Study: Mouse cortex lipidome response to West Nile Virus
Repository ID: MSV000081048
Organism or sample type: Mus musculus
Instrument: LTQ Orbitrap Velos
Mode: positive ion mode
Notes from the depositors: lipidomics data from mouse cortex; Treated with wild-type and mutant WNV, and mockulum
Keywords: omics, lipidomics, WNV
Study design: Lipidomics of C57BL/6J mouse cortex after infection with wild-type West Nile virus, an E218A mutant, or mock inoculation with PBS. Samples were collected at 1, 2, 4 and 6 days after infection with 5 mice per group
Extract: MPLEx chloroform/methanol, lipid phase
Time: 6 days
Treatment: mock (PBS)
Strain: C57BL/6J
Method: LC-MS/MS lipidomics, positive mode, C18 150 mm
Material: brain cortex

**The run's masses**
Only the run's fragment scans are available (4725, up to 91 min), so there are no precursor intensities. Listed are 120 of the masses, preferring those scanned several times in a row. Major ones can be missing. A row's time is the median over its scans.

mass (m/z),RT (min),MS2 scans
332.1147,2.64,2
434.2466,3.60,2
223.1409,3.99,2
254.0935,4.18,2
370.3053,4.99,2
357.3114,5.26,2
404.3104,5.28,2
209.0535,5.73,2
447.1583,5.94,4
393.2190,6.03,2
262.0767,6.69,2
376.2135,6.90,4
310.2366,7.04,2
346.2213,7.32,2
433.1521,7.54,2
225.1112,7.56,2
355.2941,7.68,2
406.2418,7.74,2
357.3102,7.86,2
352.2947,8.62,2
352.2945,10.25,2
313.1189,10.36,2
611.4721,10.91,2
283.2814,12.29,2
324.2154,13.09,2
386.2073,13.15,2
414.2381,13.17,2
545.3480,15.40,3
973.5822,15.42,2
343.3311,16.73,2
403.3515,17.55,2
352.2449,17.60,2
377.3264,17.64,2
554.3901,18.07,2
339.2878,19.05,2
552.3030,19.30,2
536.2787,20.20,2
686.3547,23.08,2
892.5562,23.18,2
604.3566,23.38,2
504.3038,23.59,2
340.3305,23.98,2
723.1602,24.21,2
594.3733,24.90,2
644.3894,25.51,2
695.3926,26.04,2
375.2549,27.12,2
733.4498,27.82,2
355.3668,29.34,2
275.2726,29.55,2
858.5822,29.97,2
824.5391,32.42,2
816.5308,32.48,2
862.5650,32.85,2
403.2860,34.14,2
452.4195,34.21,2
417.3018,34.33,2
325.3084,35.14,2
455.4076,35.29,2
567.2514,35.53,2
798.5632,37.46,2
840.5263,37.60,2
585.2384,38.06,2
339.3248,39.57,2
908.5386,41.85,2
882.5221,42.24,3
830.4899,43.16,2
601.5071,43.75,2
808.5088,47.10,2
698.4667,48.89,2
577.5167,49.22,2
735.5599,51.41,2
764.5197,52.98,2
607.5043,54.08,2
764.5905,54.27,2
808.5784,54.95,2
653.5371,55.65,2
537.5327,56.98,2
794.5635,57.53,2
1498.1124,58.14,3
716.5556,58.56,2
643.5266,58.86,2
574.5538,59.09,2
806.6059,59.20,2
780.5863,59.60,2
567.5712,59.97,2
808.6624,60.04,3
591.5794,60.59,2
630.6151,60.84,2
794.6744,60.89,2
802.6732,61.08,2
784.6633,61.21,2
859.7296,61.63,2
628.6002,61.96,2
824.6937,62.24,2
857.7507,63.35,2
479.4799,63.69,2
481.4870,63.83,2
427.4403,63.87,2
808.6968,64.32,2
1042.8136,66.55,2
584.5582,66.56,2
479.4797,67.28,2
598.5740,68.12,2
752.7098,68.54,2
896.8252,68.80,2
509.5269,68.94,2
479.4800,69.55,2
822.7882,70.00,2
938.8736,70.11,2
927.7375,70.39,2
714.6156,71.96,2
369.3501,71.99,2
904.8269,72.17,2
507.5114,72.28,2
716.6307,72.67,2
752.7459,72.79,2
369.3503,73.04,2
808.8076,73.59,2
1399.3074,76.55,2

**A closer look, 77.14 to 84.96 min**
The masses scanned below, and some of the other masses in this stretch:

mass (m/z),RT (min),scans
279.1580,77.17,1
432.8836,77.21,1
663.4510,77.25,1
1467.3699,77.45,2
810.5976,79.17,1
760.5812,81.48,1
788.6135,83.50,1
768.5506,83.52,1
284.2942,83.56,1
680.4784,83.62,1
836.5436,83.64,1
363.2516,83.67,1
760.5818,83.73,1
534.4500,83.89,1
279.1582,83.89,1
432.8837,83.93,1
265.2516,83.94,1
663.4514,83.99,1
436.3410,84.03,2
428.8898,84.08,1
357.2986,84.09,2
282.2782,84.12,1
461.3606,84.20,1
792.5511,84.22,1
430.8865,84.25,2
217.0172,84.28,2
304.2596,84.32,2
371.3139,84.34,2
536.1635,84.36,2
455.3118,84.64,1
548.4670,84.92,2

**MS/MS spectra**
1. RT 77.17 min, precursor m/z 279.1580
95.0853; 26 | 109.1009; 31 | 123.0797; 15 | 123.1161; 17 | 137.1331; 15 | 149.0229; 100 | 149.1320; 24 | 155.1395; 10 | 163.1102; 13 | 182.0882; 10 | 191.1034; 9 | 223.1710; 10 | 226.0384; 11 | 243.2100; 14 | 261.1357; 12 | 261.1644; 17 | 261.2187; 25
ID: C16H23O4+; most likely C16H22O4 as [M+H]+. No structure assigned. This scan alone may not settle the call. (p = 0.92).
Ranked candidates for C16H22O4 [M+H]+:
  Dibutyl phthalate, CCCCOC(=O)c1ccccc1C(=O)OCCCC, p=18%
  Diisobutyl phthalate, CC(C)COC(=O)c1ccccc1C(=O)OCC(C)C, p=10%
  MEHP, CCCCC(CC)COC(=O)c1ccccc1C(=O)O, p=5%
  Octyl hydrogen phthalate, CCCCCCCCOC(=O)c1ccccc1C(=O)O, p=4%
  not listed, p=63%
Annotated peaks:
  95.0853: C7H11+
  109.1009: C8H13+
  123.0797: C8H11O+
  123.1161: C9H15+
  137.1331: C10H17+
  149.0229: C8H5O3+
  149.1320: C11H17+

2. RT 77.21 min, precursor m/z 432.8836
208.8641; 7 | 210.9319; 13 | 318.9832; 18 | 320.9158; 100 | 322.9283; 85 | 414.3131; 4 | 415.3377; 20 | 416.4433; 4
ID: Reads as inorganic or metal-containing ion. This scan alone may not settle the call. (p = 0.78)

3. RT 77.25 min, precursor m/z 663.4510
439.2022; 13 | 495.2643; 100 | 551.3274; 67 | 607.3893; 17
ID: [M+H]+ of C42H63O4P, probably Tris(2,4-di-tert-butylphenyl)phosphate, CC(C)(C)c1ccc(OP(=O)(Oc2ccc(C(C)(C)C)cc2C(C)(C)C)Oc2ccc(C(C)(C)C)cc2C(C)(C)C)c(C(C)(C)C)c1. (p = 0.80). Likely class: Organic phosphoric acids and derivatives.
Ranked candidates for C42H63O4P [M+H]+:
  Tris(2,4-di-tert-butylphenyl)phosphate, CC(C)(C)c1ccc(OP(=O)(Oc2ccc(C(C)(C)C)cc2C(C)(C)C)Oc2ccc(C(C)(C)C)cc2C(C)(C)C)c(C(C)(C)C)c1, p=80%
  tris(3,5-ditert-butylphenyl) phosphate, CC(C)(C)c1cc(OP(=O)(Oc2cc(C(C)(C)C)cc(C(C)(C)C)c2)Oc2cc(C(C)(C)C)cc(C(C)(C)C)c2)cc(C(C)(C)C)c1, p=4%
  not listed, p=16%
Annotated peaks:
  439.2022: C26H32O4P+
  495.2643: C30H40O4P+
  551.3274: C34H48O4P+
  607.3893: C38H56O4P+ (C4H8 lost)

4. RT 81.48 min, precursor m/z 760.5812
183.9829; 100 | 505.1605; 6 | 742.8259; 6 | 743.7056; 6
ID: Best ion formula, uncertain: C42H83NO8P+. Another ion of the same compound would help confirm this. Some main peaks are unassigned, so the spectrum may be mixed.

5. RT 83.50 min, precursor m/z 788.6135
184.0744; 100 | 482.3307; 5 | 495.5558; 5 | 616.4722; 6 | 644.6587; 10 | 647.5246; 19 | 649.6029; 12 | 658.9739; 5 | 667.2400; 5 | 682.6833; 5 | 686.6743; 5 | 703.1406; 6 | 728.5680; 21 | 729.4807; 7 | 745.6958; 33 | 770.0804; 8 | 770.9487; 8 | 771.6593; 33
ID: Fragments are those of a phosphatidylcholine. Mass fits PC 36:1, C44H86NO8P, as [M+H]+.

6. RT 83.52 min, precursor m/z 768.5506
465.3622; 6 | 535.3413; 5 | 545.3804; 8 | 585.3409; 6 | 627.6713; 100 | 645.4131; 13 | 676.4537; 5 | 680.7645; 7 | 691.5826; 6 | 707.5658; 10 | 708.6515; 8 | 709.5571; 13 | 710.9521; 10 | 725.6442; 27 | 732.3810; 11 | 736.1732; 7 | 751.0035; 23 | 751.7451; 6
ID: Best ion formula, uncertain: C43H79NO8P+.

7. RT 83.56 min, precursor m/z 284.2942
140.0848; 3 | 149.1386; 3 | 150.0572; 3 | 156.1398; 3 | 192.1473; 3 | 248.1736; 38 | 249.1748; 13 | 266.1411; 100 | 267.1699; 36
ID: Best ion formula, uncertain: C18H38NO+.

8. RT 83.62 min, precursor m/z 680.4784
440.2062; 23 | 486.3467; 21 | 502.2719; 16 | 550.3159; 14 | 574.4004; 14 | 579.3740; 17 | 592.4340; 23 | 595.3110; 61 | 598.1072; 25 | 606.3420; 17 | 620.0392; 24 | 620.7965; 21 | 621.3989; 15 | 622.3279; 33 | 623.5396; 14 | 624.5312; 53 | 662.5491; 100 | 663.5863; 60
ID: Best ion formula, uncertain: C42H67NO4P+. Another ion of the same compound would help confirm this.

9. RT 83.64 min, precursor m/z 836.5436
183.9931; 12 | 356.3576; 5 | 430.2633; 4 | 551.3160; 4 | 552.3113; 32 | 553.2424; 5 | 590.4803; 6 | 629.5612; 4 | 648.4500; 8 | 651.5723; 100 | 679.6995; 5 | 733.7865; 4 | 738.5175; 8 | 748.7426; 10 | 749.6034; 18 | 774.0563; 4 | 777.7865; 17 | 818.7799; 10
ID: Best ion formula, uncertain: C46H79NO10P+. This scan alone may not settle the call. (p = 0.72).
Annotated peaks:
  651.5723: C44H75O3+

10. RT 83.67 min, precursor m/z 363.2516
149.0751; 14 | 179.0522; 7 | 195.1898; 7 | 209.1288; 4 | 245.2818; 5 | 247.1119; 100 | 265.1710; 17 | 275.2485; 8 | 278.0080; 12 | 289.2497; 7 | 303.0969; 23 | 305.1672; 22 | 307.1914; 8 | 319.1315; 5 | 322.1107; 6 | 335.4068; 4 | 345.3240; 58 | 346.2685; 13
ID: Best ion formula, uncertain: C22H35O4+. This scan alone may not settle the call. Some main peaks are unassigned, so the spectrum may be mixed.

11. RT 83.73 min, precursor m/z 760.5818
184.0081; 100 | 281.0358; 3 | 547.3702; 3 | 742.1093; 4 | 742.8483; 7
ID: Best ion formula, uncertain: C42H83NO8P+. Another ion of the same compound would help confirm this.

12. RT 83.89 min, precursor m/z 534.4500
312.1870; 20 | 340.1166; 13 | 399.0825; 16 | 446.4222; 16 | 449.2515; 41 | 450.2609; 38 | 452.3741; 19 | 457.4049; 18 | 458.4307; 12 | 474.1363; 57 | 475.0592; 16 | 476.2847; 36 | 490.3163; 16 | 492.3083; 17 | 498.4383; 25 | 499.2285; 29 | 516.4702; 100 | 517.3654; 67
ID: Best ion formula, uncertain: C33H60NO4+. Some main peaks are unassigned, so the spectrum may be mixed.

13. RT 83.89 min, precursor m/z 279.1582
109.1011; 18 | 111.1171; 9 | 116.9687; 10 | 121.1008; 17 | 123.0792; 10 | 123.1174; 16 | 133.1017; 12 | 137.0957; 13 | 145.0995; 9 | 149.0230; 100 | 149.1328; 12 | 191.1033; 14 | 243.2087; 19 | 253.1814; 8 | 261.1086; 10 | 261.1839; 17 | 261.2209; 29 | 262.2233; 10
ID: C16H23O4+; most likely C16H22O4 as [M+H]+. No structure assigned. (p = 0.84). Likely class: Benzene and substituted derivatives.
Ranked candidates for C16H22O4 [M+H]+:
  Dibutyl phthalate, CCCCOC(=O)c1ccccc1C(=O)OCCCC, p=9%
  Diisobutyl phthalate, CC(C)COC(=O)c1ccccc1C(=O)OCC(C)C, p=4%
  not listed, p=87%
Annotated peaks:
  109.1011: C8H13+
  111.1171: C8H15+
  121.1008: C9H13+
  123.1174: C9H15+
  133.1017: C10H13+
  137.0957: C9H13O+
  149.0230: C8H5O3+
  149.1328: C11H17+

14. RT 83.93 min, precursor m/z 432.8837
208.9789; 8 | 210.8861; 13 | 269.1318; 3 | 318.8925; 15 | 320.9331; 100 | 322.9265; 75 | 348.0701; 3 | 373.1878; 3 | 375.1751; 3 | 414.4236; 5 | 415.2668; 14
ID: Reads as inorganic or metal-containing ion. (p = 0.80)

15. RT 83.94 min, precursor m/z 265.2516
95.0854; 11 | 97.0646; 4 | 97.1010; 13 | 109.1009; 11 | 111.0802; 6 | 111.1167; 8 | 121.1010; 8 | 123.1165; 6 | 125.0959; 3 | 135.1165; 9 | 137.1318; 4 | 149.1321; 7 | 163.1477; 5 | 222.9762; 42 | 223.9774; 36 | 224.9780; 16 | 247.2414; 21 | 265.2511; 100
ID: The ion is C18H33O+. (p = 1.00).
Annotated peaks:
  95.0854: C7H11+
  97.0646: C6H9O+
  97.1010: C7H13+
  109.1009: C8H13+
  111.0802: C7H11O+
  111.1167: C8H15+
  121.1010: C9H13+
  123.1165: C9H15+
  125.0959: C8H13O+
  135.1165: C10H15+
  137.1318: C10H17+
  149.1321: C11H17+
  163.1477: C12H19+
  247.2414: C18H31+ (H2O lost)
  265.2511: C18H33O+ (precursor)

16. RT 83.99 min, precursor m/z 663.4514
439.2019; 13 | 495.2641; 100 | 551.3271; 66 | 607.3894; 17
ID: [M+H]+ of C42H63O4P, probably Tris(2,4-di-tert-butylphenyl)phosphate, CC(C)(C)c1ccc(OP(=O)(Oc2ccc(C(C)(C)C)cc2C(C)(C)C)Oc2ccc(C(C)(C)C)cc2C(C)(C)C)c(C(C)(C)C)c1. (p = 0.80). Likely class: Organic phosphoric acids and derivatives.
Ranked candidates for C42H63O4P [M+H]+:
  Tris(2,4-di-tert-butylphenyl)phosphate, CC(C)(C)c1ccc(OP(=O)(Oc2ccc(C(C)(C)C)cc2C(C)(C)C)Oc2ccc(C(C)(C)C)cc2C(C)(C)C)c(C(C)(C)C)c1, p=80%
  tris(3,5-ditert-butylphenyl) phosphate, CC(C)(C)c1cc(OP(=O)(Oc2cc(C(C)(C)C)cc(C(C)(C)C)c2)Oc2cc(C(C)(C)C)cc(C(C)(C)C)c2)cc(C(C)(C)C)c1, p=4%
  not listed, p=16%
Annotated peaks:
  439.2019: C26H32O4P+
  495.2641: C30H40O4P+
  551.3271: C34H48O4P+
  607.3894: C38H56O4P+ (C4H8 lost)

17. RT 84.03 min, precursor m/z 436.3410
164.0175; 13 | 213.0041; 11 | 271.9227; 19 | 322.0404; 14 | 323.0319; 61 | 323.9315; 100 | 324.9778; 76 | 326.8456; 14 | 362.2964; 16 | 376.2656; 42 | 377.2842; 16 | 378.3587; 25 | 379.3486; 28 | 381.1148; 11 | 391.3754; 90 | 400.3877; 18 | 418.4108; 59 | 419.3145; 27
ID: Best ion formula, uncertain: C26H46NO4+. Some main peaks are unassigned, so the spectrum may be mixed.

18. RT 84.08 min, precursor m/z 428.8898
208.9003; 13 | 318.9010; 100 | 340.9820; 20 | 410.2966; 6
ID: Reads as inorganic or metal-containing ion. (p = 0.80)

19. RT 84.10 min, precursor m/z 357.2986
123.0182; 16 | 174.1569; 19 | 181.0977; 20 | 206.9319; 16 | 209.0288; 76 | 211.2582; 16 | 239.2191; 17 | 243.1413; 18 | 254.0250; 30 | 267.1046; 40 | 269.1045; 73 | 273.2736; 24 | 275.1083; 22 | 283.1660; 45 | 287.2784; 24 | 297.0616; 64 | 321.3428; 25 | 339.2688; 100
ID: Best ion formula, uncertain: C21H41O4+. This scan alone may not settle the call.

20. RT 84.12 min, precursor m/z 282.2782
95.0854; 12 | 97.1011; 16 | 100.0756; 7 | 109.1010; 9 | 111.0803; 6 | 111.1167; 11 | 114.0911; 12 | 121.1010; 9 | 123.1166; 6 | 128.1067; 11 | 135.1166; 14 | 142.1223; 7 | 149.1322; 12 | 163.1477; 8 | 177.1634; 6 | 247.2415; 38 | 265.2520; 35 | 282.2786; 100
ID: Tentatively the lipid FA 18:1 amide (C18H35NO, [M+H]+). (p = 0.53).
Annotated peaks:
  95.0854: C7H11+
  97.1011: C7H13+
  100.0756: C5H10NO+
  109.1010: C8H13+
  111.0803: C7H11O+
  111.1167: C8H15+
  114.0911: C6H12NO+
  121.1010: C9H13+
  123.1166: C9H15+
  128.1067: C7H14NO+
  135.1166: C10H15+
  142.1223: C8H16NO+
  149.1322: C11H17+
  247.2415: C18H31+ (H2O + NH3 lost)
  265.2520: C18H33O+ (NH3 lost)
  282.2786: C18H36NO+ (precursor)

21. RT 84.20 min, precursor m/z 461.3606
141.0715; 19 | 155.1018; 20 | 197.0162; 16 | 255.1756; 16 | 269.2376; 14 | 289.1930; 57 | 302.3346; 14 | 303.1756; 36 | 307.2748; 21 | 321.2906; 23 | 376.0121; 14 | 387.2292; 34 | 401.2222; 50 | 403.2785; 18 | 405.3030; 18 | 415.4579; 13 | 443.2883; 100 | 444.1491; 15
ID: Best ion formula, uncertain: C29H49O4+. This scan alone may not settle the call.

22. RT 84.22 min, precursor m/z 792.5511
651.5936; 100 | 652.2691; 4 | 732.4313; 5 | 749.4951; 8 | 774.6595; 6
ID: Best ion formula, uncertain: C45H79NO8P+. (p = 0.56)

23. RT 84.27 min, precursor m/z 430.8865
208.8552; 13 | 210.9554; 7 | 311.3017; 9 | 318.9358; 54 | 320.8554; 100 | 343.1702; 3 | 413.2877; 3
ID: Reads as inorganic or metal-containing ion. This scan alone may not settle the call. (p = 0.78)

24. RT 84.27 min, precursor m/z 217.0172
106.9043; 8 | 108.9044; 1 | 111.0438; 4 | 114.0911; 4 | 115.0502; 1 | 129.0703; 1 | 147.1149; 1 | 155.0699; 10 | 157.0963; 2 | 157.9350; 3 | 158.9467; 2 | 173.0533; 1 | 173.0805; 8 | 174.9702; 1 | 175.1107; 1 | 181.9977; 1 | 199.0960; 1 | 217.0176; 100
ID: Losses from the precursor: C3H6 to 174.9702. Fragments with one fitting formula: 111.0438 C6H7O2+.

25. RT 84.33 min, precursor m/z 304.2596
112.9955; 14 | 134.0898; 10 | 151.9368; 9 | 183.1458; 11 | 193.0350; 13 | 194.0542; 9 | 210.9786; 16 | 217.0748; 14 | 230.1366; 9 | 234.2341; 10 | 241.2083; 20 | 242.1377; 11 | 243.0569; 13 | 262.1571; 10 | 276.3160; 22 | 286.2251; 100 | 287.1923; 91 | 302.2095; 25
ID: The ion is C18H35NNaO+. Another ion of the same compound would help confirm this.

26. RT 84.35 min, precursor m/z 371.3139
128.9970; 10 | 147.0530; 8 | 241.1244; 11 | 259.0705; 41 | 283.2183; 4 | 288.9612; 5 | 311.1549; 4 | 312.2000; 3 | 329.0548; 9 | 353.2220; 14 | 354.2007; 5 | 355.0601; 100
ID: The ion is C22H43O4+. This scan alone may not settle the call. Some main peaks are unassigned, so the spectrum may be mixed.

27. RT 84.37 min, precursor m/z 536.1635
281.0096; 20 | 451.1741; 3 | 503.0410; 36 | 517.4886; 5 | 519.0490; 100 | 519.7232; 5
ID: Reads as siloxane background ion. This scan alone may not settle the call. (p = 0.93)

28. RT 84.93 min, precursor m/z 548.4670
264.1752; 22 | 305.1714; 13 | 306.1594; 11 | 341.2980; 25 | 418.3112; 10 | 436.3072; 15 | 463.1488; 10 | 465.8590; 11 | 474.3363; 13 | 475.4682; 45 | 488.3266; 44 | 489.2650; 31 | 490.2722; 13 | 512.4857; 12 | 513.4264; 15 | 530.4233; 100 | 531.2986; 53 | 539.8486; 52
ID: Best ion formula, uncertain: C34H62NO4+. This scan alone may not settle the call. Some main peaks are unassigned, so the spectrum may be mixed.

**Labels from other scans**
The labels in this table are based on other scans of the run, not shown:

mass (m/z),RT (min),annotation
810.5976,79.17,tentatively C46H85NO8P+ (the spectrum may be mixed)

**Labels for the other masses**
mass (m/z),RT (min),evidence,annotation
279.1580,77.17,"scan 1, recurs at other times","probably C16H22O4 [M+H]+ (perhaps background, or a peak's tail)"
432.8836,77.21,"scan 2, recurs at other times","probably an inorganic or metal-containing ion (perhaps background, or a peak's tail)"
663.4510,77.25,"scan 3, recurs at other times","likely Tris(2,4-di-tert-butylphenyl)phosphate, C42H63O4P [M+H]+, usually a lab contaminant (perhaps background, or a peak's tail)"
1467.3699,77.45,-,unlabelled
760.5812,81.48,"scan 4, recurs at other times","tentatively C42H83NO8P+ (the spectrum may be mixed) (perhaps background, or a peak's tail)"
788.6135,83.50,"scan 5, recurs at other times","PC 36:1, C44H86NO8P [M+H]+ (perhaps background, or a peak's tail)"
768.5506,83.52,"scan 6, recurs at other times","tentatively C43H79NO8P+ (perhaps background, or a peak's tail)"
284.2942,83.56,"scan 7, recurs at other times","tentatively C18H38NO+ (perhaps background, or a peak's tail)"
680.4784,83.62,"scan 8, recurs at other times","tentatively C42H67NO4P+ (perhaps background, or a peak's tail)"
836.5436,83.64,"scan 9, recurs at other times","tentatively C46H79NO10P+ (perhaps background, or a peak's tail)"
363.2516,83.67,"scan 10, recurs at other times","tentatively C22H35O4+ (the spectrum may be mixed) (perhaps background, or a peak's tail)"
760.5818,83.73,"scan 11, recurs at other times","tentatively C42H83NO8P+ (perhaps background, or a peak's tail)"
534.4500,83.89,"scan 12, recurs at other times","tentatively C33H60NO4+ (the spectrum may be mixed) (perhaps background, or a peak's tail)"
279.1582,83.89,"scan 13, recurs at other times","probably C16H22O4 [M+H]+ (perhaps background, or a peak's tail)"
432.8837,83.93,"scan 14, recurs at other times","probably an inorganic or metal-containing ion (perhaps background, or a peak's tail)"
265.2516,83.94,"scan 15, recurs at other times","C18H33O+ (perhaps background, or a peak's tail)"
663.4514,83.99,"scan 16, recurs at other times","likely Tris(2,4-di-tert-butylphenyl)phosphate, C42H63O4P [M+H]+, usually a lab contaminant (perhaps background, or a peak's tail)"
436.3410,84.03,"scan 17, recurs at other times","tentatively C26H46NO4+ (the spectrum may be mixed) (perhaps background, or a peak's tail)"
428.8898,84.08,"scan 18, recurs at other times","probably an inorganic or metal-containing ion (perhaps background, or a peak's tail)"
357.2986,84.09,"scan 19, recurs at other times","tentatively C21H41O4+ (perhaps background, or a peak's tail)"
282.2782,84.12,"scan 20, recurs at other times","tentatively FA 18:1 amide, C18H35NO [M+H]+, usually a lab contaminant (perhaps background, or a peak's tail)"
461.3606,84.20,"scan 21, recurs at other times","tentatively C29H49O4+ (perhaps background, or a peak's tail)"
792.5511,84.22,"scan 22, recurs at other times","tentatively C45H79NO8P+ (perhaps background, or a peak's tail)"
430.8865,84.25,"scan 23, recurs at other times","probably an inorganic or metal-containing ion (perhaps background, or a peak's tail)"
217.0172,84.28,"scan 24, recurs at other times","unlabelled (perhaps background, or a peak's tail)"
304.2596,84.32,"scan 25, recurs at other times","probably C18H35NNaO+ (perhaps background, or a peak's tail)"
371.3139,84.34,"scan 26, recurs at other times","probably C22H43O4+ (the spectrum may be mixed) (perhaps background, or a peak's tail)"
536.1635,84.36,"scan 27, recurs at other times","probably a siloxane background ion (perhaps background, or a peak's tail)"
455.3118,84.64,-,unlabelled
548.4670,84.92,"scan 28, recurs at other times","tentatively C34H62NO4+ (the spectrum may be mixed) (perhaps background, or a peak's tail)"